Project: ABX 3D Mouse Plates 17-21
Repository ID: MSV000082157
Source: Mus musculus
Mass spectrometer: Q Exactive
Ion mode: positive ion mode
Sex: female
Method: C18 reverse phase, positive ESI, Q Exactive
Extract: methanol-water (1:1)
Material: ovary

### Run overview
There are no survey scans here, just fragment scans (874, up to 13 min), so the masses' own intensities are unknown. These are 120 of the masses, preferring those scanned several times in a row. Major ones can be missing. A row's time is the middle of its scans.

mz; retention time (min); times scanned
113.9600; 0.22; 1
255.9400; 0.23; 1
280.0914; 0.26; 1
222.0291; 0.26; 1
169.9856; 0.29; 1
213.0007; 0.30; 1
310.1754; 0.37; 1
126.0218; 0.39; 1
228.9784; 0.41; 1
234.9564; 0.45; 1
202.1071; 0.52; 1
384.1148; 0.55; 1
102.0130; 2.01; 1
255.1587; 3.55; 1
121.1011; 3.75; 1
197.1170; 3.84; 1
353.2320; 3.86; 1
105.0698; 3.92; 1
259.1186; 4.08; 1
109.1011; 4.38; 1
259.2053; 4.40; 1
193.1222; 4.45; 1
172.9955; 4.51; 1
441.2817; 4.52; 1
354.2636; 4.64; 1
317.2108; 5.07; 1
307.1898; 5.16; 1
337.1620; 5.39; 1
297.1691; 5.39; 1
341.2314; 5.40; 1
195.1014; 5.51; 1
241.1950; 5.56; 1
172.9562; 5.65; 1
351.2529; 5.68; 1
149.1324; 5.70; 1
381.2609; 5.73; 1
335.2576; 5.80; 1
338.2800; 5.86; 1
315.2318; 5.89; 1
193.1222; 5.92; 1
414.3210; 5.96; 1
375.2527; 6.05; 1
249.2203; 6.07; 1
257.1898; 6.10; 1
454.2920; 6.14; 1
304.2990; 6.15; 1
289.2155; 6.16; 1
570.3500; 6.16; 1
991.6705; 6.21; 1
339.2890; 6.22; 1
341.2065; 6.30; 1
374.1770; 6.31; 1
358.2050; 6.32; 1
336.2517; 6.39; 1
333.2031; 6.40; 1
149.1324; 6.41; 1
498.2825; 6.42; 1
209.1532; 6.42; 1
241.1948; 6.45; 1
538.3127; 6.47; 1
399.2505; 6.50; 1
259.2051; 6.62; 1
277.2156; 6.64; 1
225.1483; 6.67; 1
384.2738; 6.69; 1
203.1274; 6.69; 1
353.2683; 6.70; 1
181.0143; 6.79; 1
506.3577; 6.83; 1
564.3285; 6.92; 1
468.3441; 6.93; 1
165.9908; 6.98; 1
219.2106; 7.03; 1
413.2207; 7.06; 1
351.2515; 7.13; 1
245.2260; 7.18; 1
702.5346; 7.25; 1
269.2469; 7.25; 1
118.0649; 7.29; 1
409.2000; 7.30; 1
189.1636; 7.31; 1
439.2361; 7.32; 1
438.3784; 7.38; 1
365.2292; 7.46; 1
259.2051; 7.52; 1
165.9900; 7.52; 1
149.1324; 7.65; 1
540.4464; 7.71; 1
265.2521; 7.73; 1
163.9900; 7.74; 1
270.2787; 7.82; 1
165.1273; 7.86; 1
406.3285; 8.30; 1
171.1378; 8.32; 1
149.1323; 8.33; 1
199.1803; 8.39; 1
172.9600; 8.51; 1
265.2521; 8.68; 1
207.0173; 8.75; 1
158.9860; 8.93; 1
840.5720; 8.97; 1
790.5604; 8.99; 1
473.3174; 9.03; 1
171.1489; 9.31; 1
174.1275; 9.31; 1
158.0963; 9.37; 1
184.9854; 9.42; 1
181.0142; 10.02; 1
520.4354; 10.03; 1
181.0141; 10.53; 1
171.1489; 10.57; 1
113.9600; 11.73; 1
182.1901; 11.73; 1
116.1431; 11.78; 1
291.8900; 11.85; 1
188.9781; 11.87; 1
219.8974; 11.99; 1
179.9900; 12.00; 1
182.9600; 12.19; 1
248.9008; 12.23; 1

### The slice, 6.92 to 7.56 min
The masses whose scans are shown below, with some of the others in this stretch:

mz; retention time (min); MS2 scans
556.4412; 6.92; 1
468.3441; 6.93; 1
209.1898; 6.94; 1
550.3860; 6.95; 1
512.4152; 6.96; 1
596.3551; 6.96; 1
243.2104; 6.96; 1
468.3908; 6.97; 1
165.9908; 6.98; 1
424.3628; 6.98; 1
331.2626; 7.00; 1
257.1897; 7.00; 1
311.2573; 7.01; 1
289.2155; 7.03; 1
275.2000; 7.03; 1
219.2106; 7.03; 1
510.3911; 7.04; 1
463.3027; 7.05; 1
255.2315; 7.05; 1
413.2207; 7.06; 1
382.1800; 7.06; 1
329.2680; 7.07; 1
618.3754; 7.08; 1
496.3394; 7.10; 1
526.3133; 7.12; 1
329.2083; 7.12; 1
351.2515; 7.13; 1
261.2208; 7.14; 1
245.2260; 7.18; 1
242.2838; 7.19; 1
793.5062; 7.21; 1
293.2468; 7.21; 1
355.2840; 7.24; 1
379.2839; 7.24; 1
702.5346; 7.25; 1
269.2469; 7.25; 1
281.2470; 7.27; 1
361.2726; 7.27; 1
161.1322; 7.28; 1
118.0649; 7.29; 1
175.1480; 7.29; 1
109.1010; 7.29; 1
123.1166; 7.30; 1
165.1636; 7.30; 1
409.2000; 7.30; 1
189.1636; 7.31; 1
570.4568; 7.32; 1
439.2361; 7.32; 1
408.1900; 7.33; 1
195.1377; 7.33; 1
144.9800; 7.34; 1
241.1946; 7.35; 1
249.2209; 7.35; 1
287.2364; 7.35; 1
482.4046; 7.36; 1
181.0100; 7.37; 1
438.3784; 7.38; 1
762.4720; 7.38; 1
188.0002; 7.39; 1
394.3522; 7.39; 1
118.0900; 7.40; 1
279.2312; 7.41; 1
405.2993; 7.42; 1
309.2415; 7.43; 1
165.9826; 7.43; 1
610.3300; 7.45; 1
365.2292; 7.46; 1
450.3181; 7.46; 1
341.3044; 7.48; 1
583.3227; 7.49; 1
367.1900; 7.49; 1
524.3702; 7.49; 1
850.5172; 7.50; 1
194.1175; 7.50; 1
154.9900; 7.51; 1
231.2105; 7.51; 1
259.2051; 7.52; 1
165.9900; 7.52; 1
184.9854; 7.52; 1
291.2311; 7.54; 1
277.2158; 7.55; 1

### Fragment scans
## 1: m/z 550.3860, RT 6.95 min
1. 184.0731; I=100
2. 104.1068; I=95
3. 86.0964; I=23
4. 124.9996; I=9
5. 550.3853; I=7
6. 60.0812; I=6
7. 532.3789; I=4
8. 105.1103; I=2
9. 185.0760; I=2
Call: Lipid: LPC 20:1 (C28H56NO7P, [M+H]+). The chain is known only by its carbons and double bonds.
Annotated peaks: 550.3853 C28H57NO7P+ precursor; 184.0731 C5H15NO4P+; 124.9996 C2H6O4P+; 104.1068 C5H14NO+; 86.0964 C5H12N+; 60.0812 C3H10N+

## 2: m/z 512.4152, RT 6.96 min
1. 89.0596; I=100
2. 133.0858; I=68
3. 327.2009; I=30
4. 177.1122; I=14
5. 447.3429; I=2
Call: C26H58NO8+; most likely C26H54O8 as [M+NH4]+. No structure assigned. Estimated probability 0.96.
Annotated peaks: 327.2009 C14H31O8+ loss of C12H27N; 177.1122 C8H17O4+; 133.0858 C6H13O3+; 89.0596 C4H9O2+

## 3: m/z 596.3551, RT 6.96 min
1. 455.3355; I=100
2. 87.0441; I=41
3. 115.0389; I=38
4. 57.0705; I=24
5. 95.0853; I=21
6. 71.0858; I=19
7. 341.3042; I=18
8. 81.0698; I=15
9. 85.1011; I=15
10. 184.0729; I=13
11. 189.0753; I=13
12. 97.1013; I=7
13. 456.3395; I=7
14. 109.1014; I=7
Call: Ion formula C28H55NO10P+; adduct and structure open. Estimated probability 1.00.
Annotated peaks: 455.3355 C26H47O6+ loss of C2H8NO4P; 341.3042 C21H41O3+; 189.0753 C8H13O5+; 184.0729 C5H15NO4P+; 115.0389 C5H7O3+; 109.1014 C8H13+; 97.1013 C7H13+; 95.0853 C7H11+; 87.0441 C4H7O2+; 85.1011 C6H13+; 81.0698 C6H9+; 71.0858 C5H11+; 57.0705 C4H9+

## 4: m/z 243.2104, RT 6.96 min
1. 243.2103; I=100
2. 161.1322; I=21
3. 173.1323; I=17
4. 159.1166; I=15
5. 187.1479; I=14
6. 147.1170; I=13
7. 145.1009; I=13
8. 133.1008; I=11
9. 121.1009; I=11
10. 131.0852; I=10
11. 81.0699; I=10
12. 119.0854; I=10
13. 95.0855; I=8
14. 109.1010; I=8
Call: Ion formula C18H27+; adduct and structure open. Estimated probability 1.00.
Annotated peaks: 243.2103 C18H27+ precursor; 187.1479 C14H19+ loss of C4H8; 173.1323 C13H17+ loss of C5H10; 161.1322 C12H17+ loss of C6H10; 159.1166 C12H15+ loss of C6H12; 147.1170 C11H15+ loss of C7H12; 145.1009 C11H13+ loss of C7H14; 133.1008 C10H13+ loss of C8H14; 131.0852 C10H11+ loss of C8H16; 121.1009 C9H13+ loss of C9H14; 119.0854 C9H11+ loss of C9H16; 109.1010 C8H13+ loss of C10H14; 95.0855 C7H11+ loss of C11H16; 81.0699 C6H9+ loss of C12H18

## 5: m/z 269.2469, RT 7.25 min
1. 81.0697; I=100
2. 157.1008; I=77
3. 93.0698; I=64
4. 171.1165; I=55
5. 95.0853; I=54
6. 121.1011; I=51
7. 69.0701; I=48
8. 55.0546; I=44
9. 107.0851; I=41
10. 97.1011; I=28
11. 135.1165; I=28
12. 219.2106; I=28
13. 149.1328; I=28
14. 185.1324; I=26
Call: Ion formula C17H33O2+; adduct and structure open. Estimated probability 1.00.
Annotated peaks: 219.2106 C16H27+; 135.1165 C10H15+; 121.1011 C9H13+; 107.0851 C8H11+; 97.1011 C7H13+ loss of C10H20O2; 95.0853 C7H11+ loss of C10H22O2; 93.0698 C7H9+; 81.0697 C6H9+ loss of C11H24O2; 69.0701 C5H9+; 55.0546 C4H7+

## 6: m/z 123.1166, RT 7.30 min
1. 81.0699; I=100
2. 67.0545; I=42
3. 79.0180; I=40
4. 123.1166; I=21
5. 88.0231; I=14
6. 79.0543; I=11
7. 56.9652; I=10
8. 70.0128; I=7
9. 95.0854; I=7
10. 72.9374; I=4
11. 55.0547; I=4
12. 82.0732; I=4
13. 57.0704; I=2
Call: Ion formula C9H15+; adduct and structure open. Estimated probability 1.00.
Annotated peaks: 123.1166 C9H15+ precursor; 95.0854 C7H11+ loss of C2H4; 81.0699 C6H9+ loss of C3H6; 79.0543 C6H7+ loss of C3H8; 67.0545 C5H7+ loss of C4H8

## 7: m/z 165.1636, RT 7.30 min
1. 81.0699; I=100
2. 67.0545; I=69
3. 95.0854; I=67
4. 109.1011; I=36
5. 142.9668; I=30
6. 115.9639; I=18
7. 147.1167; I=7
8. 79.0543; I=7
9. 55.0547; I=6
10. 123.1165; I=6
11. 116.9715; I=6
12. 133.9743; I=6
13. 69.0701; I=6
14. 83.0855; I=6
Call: Ion formula C12H21+; adduct and structure open. Estimated probability 1.00.
Annotated peaks: 123.1165 C9H15+ loss of C3H6; 109.1011 C8H13+ loss of C4H8; 95.0854 C7H11+ loss of C5H10; 83.0855 C6H11+ loss of C6H10; 81.0699 C6H9+ loss of C6H12; 79.0543 C6H7+ loss of C6H14; 69.0701 C5H9+ loss of C7H12; 67.0545 C5H7+ loss of C7H14; 55.0547 C4H7+ loss of C8H14
Structure candidates for C12H22O [M+H-H2O]+, most likely first: Geosmin, CC1CCCC2(C)CCCCC12O: 6%; dodeca-3,5-dien-2-ol, CCCCCCC=CC=CC(C)O: 6%; CCC=CC=CC(O)CCCCC (in silico): 3%; something else: 85%

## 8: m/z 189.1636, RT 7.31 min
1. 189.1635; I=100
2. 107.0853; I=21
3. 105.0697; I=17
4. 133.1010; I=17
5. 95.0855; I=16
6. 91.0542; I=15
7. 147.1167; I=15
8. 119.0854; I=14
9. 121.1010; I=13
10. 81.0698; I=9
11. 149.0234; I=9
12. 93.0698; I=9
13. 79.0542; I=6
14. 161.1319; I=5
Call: Ion formula C14H21+; adduct and structure open. Estimated probability 1.00.
Annotated peaks: 189.1635 C14H21+ precursor; 161.1319 C12H17+ loss of C2H4; 147.1167 C11H15+ loss of C3H6; 133.1010 C10H13+ loss of C4H8; 121.1010 C9H13+ loss of C5H8; 119.0854 C9H11+ loss of C5H10; 107.0853 C8H11+ loss of C6H10; 105.0697 C8H9+ loss of C6H12; 95.0855 C7H11+ loss of C7H10; 93.0698 C7H9+ loss of C7H12; 91.0542 C7H7+ loss of C7H14; 81.0698 C6H9+ loss of C8H12; 79.0542 C6H7+ loss of C8H14

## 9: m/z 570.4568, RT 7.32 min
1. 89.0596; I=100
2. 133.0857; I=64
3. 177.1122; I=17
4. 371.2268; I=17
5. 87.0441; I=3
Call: C29H64NO9+; most likely C29H60O9 as [M+NH4]+. No structure assigned. Estimated probability 0.96.
Annotated peaks: 371.2268 C16H35O9+ loss of C13H29N; 177.1122 C8H17O4+; 133.0857 C6H13O3+; 89.0596 C4H9O2+
Structure candidates for C29H60O9 [M+NH4]+, most likely first: CCCCCCCCCCCC(C)OCCOCCOCCOCCOCCOCCOCCOCCO: 26%; CCCCCCCCCCCCCOCCOCCOCCOCCOCCOCCOCCOCCO: 14%; CCCCCCCCCCC(CC)OCCOCCOCCOCCOCCOCCOCCOCCO (in silico): 4%; CCCCCCC(CCCCCC)OCCOCCOCCOCCOCCOCCOCCOCCO (in silico): 3%; something else: 53%

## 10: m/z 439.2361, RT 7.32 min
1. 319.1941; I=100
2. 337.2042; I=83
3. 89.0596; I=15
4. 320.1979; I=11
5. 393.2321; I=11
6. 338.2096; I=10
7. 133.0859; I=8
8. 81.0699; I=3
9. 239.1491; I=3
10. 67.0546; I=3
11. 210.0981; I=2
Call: Formula candidates: C20H41O6P2+ 0.25. Small ions: 133.0859 C6H13O3+, 89.0596 C4H9O2+. Commonly read as 89.0596 (polyethylene glycol unit), though other structures fit.

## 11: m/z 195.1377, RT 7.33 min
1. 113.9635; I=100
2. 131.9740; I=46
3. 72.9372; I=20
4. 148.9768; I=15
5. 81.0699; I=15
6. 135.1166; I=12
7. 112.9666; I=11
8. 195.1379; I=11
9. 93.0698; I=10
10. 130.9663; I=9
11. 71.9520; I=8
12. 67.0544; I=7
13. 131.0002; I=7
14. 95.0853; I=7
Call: C12H19O2+; most likely C12H18O2 as [M+H]+. No structure assigned. Much of the strong signal is not assigned to this ion.

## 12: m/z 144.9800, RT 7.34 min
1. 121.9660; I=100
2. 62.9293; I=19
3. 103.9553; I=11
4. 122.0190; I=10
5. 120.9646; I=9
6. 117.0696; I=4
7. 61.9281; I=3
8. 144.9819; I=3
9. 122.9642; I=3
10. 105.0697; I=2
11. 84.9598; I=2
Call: Likely inorganic or metal-containing ion. Estimated probability 0.80.

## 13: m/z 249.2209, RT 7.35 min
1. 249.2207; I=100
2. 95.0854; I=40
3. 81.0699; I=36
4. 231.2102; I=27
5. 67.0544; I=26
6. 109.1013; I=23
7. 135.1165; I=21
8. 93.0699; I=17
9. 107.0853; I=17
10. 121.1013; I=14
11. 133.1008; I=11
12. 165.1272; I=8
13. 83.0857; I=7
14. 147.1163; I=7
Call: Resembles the [M+H-H2O]+ spectrum of FA 16:1 (m/z 237.2213); the precursor differs by +C. 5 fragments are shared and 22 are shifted. That gives C17H29O+. The scaffold is a hypothesis.
Annotated peaks: 249.2207 C17H29O+ precursor; 231.2102 C17H27+ loss of H2O; 165.1272 C11H17O+ loss of C6H12; 147.1163 C11H15+ loss of C6H14O; 135.1165 C10H15+ loss of C7H14O; 133.1008 C10H13+ loss of C7H16O; 121.1013 C9H13+ loss of C8H16O; 109.1013 C8H13+ loss of C9H16O; 107.0853 C8H11+ loss of C9H18O; 95.0854 C7H11+ loss of C10H18O; 93.0699 C7H9+ loss of C10H20O; 83.0857 C6H11+ loss of C11H18O; 81.0699 C6H9+ loss of C11H20O; 67.0544 C5H7+ loss of C12H22O

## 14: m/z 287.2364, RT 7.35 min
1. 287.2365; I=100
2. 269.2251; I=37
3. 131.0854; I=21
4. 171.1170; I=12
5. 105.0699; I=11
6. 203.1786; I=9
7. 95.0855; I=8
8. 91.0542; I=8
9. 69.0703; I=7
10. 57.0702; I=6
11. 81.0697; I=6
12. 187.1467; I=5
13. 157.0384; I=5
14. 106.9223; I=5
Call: Ion formula C20H31O+; adduct and structure open. This scan alone may not settle the call. Estimated probability 0.97.
Annotated peaks: 287.2365 C20H31O+ precursor; 269.2251 C20H29+ loss of H2O; 203.1786 C15H23+ loss of C5H8O; 171.1170 C13H15+ loss of C7H16O; 131.0854 C10H11+ loss of C10H20O; 105.0699 C8H9+ loss of C12H22O; 95.0855 C7H11+ loss of C13H20O; 91.0542 C7H7+ loss of C13H24O; 81.0697 C6H9+; 69.0703 C5H9+; 57.0702 C4H9+

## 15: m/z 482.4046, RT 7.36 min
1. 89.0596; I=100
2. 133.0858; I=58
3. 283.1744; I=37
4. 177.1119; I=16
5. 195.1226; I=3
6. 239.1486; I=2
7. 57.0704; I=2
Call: C25H56NO7+; most likely C25H52O7 as [M+NH4]+. No structure assigned. Estimated probability 0.89. Class: Organooxygen compounds.
Annotated peaks: 283.1744 C12H27O7+ loss of C13H29N
Structure candidates for C25H52O7 [M+NH4]+, most likely first: CCCCCCCCCCCCCOCCOCCOCCOCCOCCOCCO: 27%; CCCCCCCCCCCC(C)OCCOCCOCCOCCOCCOCCO (in silico): 8%; something else: 65%

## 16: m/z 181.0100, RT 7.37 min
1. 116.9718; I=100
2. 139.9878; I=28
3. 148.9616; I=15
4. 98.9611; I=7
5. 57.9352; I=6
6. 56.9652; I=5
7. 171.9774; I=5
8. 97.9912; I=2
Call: Likely inorganic or metal-containing ion. Estimated probability 0.80.

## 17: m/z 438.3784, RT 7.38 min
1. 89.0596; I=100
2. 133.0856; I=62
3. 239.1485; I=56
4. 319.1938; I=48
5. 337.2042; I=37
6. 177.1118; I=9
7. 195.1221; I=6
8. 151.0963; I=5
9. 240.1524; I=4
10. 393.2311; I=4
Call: C23H52NO6+; most likely C23H48O6 as [M+NH4]+. No structure assigned. Estimated probability 0.97. Class: Organooxygen compounds.
Annotated peaks: 239.1485 C10H23O6+ loss of C13H29N; 195.1221 C8H19O5+; 151.0963 C6H15O4+
Structure candidates for C23H48O6 [M+NH4]+, most likely first: 2-[2-[2-[2-(2-tridecoxyethoxy)ethoxy]ethoxy]ethoxy]ethanol, CCCCCCCCCCCCCOCCOCCOCCOCCOCCO: 14%; CCCCCCCCCCCC(C)OCCOCCOCCOCCOCCO (in silico): 9%; CCCCCCCC(CCCCC)OCCOCCOCCOCCOCCO: 3%; something else: 74%

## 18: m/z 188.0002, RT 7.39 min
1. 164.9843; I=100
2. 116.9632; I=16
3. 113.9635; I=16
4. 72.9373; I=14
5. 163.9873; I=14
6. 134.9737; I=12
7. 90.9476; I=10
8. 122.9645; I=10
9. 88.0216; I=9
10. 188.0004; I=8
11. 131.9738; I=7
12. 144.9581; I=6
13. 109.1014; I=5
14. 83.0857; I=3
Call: Likely inorganic or metal-containing ion. Estimated probability 0.80.

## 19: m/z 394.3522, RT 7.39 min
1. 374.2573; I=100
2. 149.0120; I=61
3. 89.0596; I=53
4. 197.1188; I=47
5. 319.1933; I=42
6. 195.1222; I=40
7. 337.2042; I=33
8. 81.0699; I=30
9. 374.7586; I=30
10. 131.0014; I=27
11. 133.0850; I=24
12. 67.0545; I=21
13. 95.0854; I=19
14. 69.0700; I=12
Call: Ion formula C21H48NO5+; adduct and structure open. This scan alone may not settle the call.

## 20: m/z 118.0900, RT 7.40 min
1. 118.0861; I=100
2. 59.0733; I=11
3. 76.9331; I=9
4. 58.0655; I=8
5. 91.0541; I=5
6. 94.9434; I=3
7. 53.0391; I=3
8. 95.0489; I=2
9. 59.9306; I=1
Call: Unknown.

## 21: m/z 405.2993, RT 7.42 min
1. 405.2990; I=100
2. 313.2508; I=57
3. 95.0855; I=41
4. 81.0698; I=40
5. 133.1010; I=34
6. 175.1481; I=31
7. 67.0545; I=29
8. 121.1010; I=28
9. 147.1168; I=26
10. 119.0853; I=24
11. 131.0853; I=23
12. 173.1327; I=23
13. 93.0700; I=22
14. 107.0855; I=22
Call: Ion formula C25H41O4+; adduct and structure open. Estimated probability 1.00.
Annotated peaks: 405.2990 C25H41O4+ precursor; 175.1481 C13H19+; 173.1327 C13H17+; 147.1168 C11H15+; 133.1010 C10H13+; 131.0853 C10H11+; 121.1010 C9H13+; 119.0853 C9H11+; 107.0855 C8H11+; 95.0855 C7H11+; 93.0700 C7H9+; 81.0698 C6H9+; 67.0545 C5H7+

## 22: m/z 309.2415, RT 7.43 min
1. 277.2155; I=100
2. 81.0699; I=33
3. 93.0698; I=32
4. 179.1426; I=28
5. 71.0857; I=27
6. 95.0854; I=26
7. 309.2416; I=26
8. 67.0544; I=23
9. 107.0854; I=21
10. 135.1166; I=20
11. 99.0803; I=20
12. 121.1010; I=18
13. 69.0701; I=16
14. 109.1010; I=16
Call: Probably FA 18:3;O methyl ester, C19H32O3, as [M+H]+. Estimated probability 0.73.
Annotated peaks: 309.2416 C19H33O3+ precursor; 277.2155 C18H29O2+ loss of CH4O; 179.1426 C12H19O+ loss of C7H14O2; 135.1166 C10H15+ loss of C9H18O3; 121.1010 C9H13+ loss of C10H20O3; 109.1010 C8H13+; 107.0854 C8H11+; 99.0803 C6H11O+; 95.0854 C7H11+; 93.0698 C7H9+; 81.0699 C6H9+; 71.0857 C5H11+; 69.0701 C5H9+; 67.0544 C5H7+

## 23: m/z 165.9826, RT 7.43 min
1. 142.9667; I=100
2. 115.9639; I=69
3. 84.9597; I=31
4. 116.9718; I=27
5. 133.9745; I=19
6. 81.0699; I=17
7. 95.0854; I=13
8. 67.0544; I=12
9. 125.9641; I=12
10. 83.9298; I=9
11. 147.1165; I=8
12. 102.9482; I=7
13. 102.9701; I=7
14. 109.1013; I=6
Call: Likely inorganic or metal-containing ion. Estimated probability 0.80.

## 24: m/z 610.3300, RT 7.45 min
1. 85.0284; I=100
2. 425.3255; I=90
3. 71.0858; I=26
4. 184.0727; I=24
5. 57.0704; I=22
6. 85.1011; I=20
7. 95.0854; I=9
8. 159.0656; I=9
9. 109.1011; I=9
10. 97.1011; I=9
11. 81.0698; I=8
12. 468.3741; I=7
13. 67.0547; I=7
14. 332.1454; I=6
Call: Formula candidates: C34H48N3O5S+ 0.14. Small ions: 109.1011 C8H13+, 97.1011 C7H13+, 95.0854 C7H11+, 85.1011 C6H13+, 85.0284 C4H5O2+, 81.0698 C6H9+, 71.0858 C5H11+, 67.0547 C5H7+, 57.0704 C4H9+.

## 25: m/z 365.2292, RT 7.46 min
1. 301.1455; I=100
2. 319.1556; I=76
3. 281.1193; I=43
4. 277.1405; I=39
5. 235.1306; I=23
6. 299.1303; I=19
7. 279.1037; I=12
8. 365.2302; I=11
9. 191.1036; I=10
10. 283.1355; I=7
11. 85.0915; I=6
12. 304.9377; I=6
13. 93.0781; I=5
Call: Ion formula probably C19H34NaO5+. This ion alone may not settle the call. Much of the strong signal is not assigned to this ion.

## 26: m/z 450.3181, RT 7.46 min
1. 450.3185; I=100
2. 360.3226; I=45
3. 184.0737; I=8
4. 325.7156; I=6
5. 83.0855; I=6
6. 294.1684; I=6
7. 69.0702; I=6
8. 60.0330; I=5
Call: Ion formula probably C24H45NNaO5+. Estimated probability 0.50.
Annotated peaks: 450.3185 C24H45NNaO5+ precursor; 360.3226 C22H43NNaO+ loss of C2H2O4; 294.1684 C14H25NNaO4+ loss of C10H20O; 83.0855 C6H11+; 69.0702 C5H9+

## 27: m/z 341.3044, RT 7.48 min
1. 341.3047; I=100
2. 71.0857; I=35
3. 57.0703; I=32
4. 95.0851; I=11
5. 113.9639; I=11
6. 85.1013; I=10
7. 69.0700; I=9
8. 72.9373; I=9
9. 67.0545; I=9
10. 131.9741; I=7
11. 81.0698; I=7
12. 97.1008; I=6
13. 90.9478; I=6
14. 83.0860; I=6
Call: Ion formula C21H41O3+; adduct and structure open. May be an in-source fragment. Estimated probability 0.95.
Annotated peaks: 341.3047 C21H41O3+ precursor; 97.1008 C7H13+; 95.0851 C7H11+; 85.1013 C6H13+; 83.0860 C6H11+; 81.0698 C6H9+; 71.0857 C5H11+; 69.0700 C5H9+; 67.0545 C5H7+; 57.0703 C4H9+

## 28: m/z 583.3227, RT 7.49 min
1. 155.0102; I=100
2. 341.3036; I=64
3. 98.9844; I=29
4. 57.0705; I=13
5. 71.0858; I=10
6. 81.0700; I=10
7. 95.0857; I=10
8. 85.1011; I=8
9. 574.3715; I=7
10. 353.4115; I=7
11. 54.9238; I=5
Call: Probably LPI 18:0, C27H53O12P, as [M+H-H2O]+. Estimated probability 0.82.
Annotated peaks: 341.3036 C21H41O3+; 155.0102 C3H8O5P+; 98.9844 H4O4P+; 95.0857 C7H11+; 85.1011 C6H13+; 81.0700 C6H9+; 71.0858 C5H11+; 57.0705 C4H9+

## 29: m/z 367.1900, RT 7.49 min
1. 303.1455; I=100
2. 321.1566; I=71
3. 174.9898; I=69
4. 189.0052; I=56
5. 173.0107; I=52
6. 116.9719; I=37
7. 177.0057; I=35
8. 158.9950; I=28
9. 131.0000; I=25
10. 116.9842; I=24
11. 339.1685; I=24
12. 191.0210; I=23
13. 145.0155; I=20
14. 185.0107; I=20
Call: Unassigned.

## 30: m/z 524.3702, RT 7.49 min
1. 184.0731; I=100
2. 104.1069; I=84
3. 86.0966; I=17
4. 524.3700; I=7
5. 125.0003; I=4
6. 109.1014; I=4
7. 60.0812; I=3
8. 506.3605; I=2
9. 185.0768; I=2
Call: lysophosphatidylcholine; LPC 18:0; C26H54NO7P; [M+H]+. The spectrum gives chain length, not branching or attachment site.
Annotated peaks: 524.3700 C26H55NO7P+ precursor; 184.0731 C5H15NO4P+; 104.1069 C5H14NO+; 86.0966 C5H12N+

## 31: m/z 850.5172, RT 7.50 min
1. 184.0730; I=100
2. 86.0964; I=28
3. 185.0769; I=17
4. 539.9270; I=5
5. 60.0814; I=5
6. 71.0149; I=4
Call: Ion formula probably C44H78NNaO11P+. Estimated probability 0.69.
Annotated peaks: 86.0964 C5H12N+; 60.0814 C3H10N+

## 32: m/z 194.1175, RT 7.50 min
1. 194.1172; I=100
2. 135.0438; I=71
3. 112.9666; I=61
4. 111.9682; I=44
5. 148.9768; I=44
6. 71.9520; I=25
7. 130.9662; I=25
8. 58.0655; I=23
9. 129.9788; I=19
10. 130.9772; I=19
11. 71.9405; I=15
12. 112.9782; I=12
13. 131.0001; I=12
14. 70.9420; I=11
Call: [M]+ of C11H16NO2; best candidate, uncertain: (4-carboxyphenyl)methyl-trimethylazanium, C[N+](C)(C)Cc1ccc(C(=O)O)cc1. Much of the strong signal is not assigned to this ion.

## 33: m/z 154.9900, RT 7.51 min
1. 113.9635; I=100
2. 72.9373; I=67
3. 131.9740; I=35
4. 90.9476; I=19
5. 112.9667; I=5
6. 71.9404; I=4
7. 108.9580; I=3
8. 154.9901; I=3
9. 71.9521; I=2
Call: Likely inorganic or metal-containing ion. Estimated probability 0.80.

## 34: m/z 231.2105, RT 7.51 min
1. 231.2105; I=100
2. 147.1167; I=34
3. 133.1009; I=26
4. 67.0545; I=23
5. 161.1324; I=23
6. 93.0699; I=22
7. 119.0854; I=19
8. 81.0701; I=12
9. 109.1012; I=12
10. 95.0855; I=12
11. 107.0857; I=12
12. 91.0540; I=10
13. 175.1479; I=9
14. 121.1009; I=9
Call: Ion formula C17H27+; adduct and structure open. Estimated probability 1.00.
Annotated peaks: 231.2105 C17H27+ precursor; 175.1479 C13H19+ loss of C4H8; 161.1324 C12H17+ loss of C5H10; 147.1167 C11H15+ loss of C6H12; 133.1009 C10H13+ loss of C7H14; 121.1009 C9H13+ loss of C8H14; 119.0854 C9H11+ loss of C8H16; 109.1012 C8H13+ loss of C9H14; 107.0857 C8H11+ loss of C9H16; 95.0855 C7H11+ loss of C10H16; 93.0699 C7H9+ loss of C10H18; 91.0540 C7H7+ loss of C10H20; 81.0701 C6H9+ loss of C11H18; 67.0545 C5H7+ loss of C12H20

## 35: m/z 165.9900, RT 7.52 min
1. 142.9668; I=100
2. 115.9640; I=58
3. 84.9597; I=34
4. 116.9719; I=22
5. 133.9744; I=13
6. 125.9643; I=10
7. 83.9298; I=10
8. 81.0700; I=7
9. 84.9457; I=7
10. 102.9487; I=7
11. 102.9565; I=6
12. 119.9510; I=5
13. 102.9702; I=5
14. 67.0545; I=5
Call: Likely inorganic or metal-containing ion. Estimated probability 0.80.

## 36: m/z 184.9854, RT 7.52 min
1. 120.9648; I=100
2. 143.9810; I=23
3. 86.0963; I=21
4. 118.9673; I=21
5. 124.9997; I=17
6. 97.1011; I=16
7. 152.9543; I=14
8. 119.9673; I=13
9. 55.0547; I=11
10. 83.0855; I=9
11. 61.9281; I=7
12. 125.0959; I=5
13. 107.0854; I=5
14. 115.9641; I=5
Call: Likely inorganic or metal-containing ion. Estimated probability 0.80.

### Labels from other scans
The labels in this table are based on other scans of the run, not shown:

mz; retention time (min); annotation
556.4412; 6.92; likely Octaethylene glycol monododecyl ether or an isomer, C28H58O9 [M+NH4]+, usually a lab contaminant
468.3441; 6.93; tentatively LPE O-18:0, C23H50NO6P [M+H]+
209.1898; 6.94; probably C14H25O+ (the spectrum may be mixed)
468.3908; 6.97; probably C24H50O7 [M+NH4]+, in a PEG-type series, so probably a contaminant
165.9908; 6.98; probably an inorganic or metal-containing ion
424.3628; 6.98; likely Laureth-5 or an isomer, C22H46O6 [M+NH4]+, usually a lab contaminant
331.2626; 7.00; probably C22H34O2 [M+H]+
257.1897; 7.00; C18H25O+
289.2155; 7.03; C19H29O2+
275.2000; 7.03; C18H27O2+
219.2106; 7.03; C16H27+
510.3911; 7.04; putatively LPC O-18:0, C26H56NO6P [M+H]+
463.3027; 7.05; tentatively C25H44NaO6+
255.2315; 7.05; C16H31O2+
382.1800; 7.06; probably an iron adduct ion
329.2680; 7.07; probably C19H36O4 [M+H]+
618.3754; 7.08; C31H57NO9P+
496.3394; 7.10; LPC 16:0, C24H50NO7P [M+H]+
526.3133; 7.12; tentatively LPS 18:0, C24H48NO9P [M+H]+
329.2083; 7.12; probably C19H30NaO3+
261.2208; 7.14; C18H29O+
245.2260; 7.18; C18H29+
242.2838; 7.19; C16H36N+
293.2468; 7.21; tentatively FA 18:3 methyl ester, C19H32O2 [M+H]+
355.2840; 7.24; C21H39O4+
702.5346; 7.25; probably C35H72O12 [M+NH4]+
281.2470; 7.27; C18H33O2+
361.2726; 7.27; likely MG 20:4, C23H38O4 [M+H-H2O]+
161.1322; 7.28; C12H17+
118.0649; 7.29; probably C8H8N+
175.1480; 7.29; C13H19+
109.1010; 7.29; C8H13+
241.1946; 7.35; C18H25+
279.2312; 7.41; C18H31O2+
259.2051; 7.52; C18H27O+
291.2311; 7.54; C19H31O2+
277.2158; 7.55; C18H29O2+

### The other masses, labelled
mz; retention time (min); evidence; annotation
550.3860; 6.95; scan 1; LPC 20:1, C28H56NO7P [M+H]+
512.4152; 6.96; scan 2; probably C26H54O8 [M+NH4]+, in a PEG-type series, so probably a contaminant
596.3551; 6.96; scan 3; C28H55NO10P+
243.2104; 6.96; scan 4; C18H27+
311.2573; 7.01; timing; probably [M+H-H2O]+ of the molecule that gives 329.2680 (C19H36O4)
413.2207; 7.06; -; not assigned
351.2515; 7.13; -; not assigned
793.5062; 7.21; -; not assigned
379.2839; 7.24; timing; probably [M+H]+ of the molecule that gives 361.2726 (likely MG 20:4)
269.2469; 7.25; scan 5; C17H33O2+
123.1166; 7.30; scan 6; C9H15+
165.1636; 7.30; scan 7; C12H21+
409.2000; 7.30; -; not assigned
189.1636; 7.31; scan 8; C14H21+
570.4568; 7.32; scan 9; probably C29H60O9 [M+NH4]+
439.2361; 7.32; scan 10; not assigned
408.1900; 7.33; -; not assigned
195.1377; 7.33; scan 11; probably C12H18O2 [M+H]+ (the spectrum may be mixed)
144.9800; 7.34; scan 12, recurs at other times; probably an inorganic or metal-containing ion (perhaps background, or a peak's tail)
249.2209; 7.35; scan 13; C17H29O+
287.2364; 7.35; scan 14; probably C20H31O+
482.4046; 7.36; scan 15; probably C25H52O7 [M+NH4]+
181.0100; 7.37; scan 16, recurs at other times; probably an inorganic or metal-containing ion (perhaps background, or a peak's tail)
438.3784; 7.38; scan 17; probably C23H48O6 [M+NH4]+
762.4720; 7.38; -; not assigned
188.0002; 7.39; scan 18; probably an inorganic or metal-containing ion
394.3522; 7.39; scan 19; probably C21H48NO5+
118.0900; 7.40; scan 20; not assigned
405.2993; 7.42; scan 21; C25H41O4+
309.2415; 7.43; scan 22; likely FA 18:3;O methyl ester, C19H32O3 [M+H]+
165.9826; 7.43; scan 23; probably an inorganic or metal-containing ion
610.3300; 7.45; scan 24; not assigned
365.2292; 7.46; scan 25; tentatively C19H34NaO5+ (the spectrum may be mixed)
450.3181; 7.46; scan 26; tentatively C24H45NNaO5+
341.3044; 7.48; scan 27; C21H41O3+
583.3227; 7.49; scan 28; likely LPI 18:0, C27H53O12P [M+H-H2O]+
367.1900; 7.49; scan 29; not assigned
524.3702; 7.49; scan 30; LPC 18:0, C26H54NO7P [M+H]+
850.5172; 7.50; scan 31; tentatively C44H78NNaO11P+
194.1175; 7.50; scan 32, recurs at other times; tentatively (4-carboxyphenyl)methyl-trimethylazanium, C11H16NO2 [M]+ (the spectrum may be mixed), usually a lab contaminant (perhaps background, or a peak's tail)
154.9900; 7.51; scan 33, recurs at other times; probably an inorganic or metal-containing ion (perhaps background, or a peak's tail)
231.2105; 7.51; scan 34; C17H27+
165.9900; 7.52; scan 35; probably an inorganic or metal-containing ion
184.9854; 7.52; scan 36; probably an inorganic or metal-containing ion

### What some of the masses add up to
- At 7.07 min, 2 masses probably come from one molecule, C19H36O4: 329.2680 [M+H]+ and 311.2573 [M+H-H2O]+.
- At 7.27 min, 2 masses probably come from one molecule, likely MG 20:4 (C23H38O4): 361.2726 [M+H-H2O]+ and 379.2839 [M+H]+.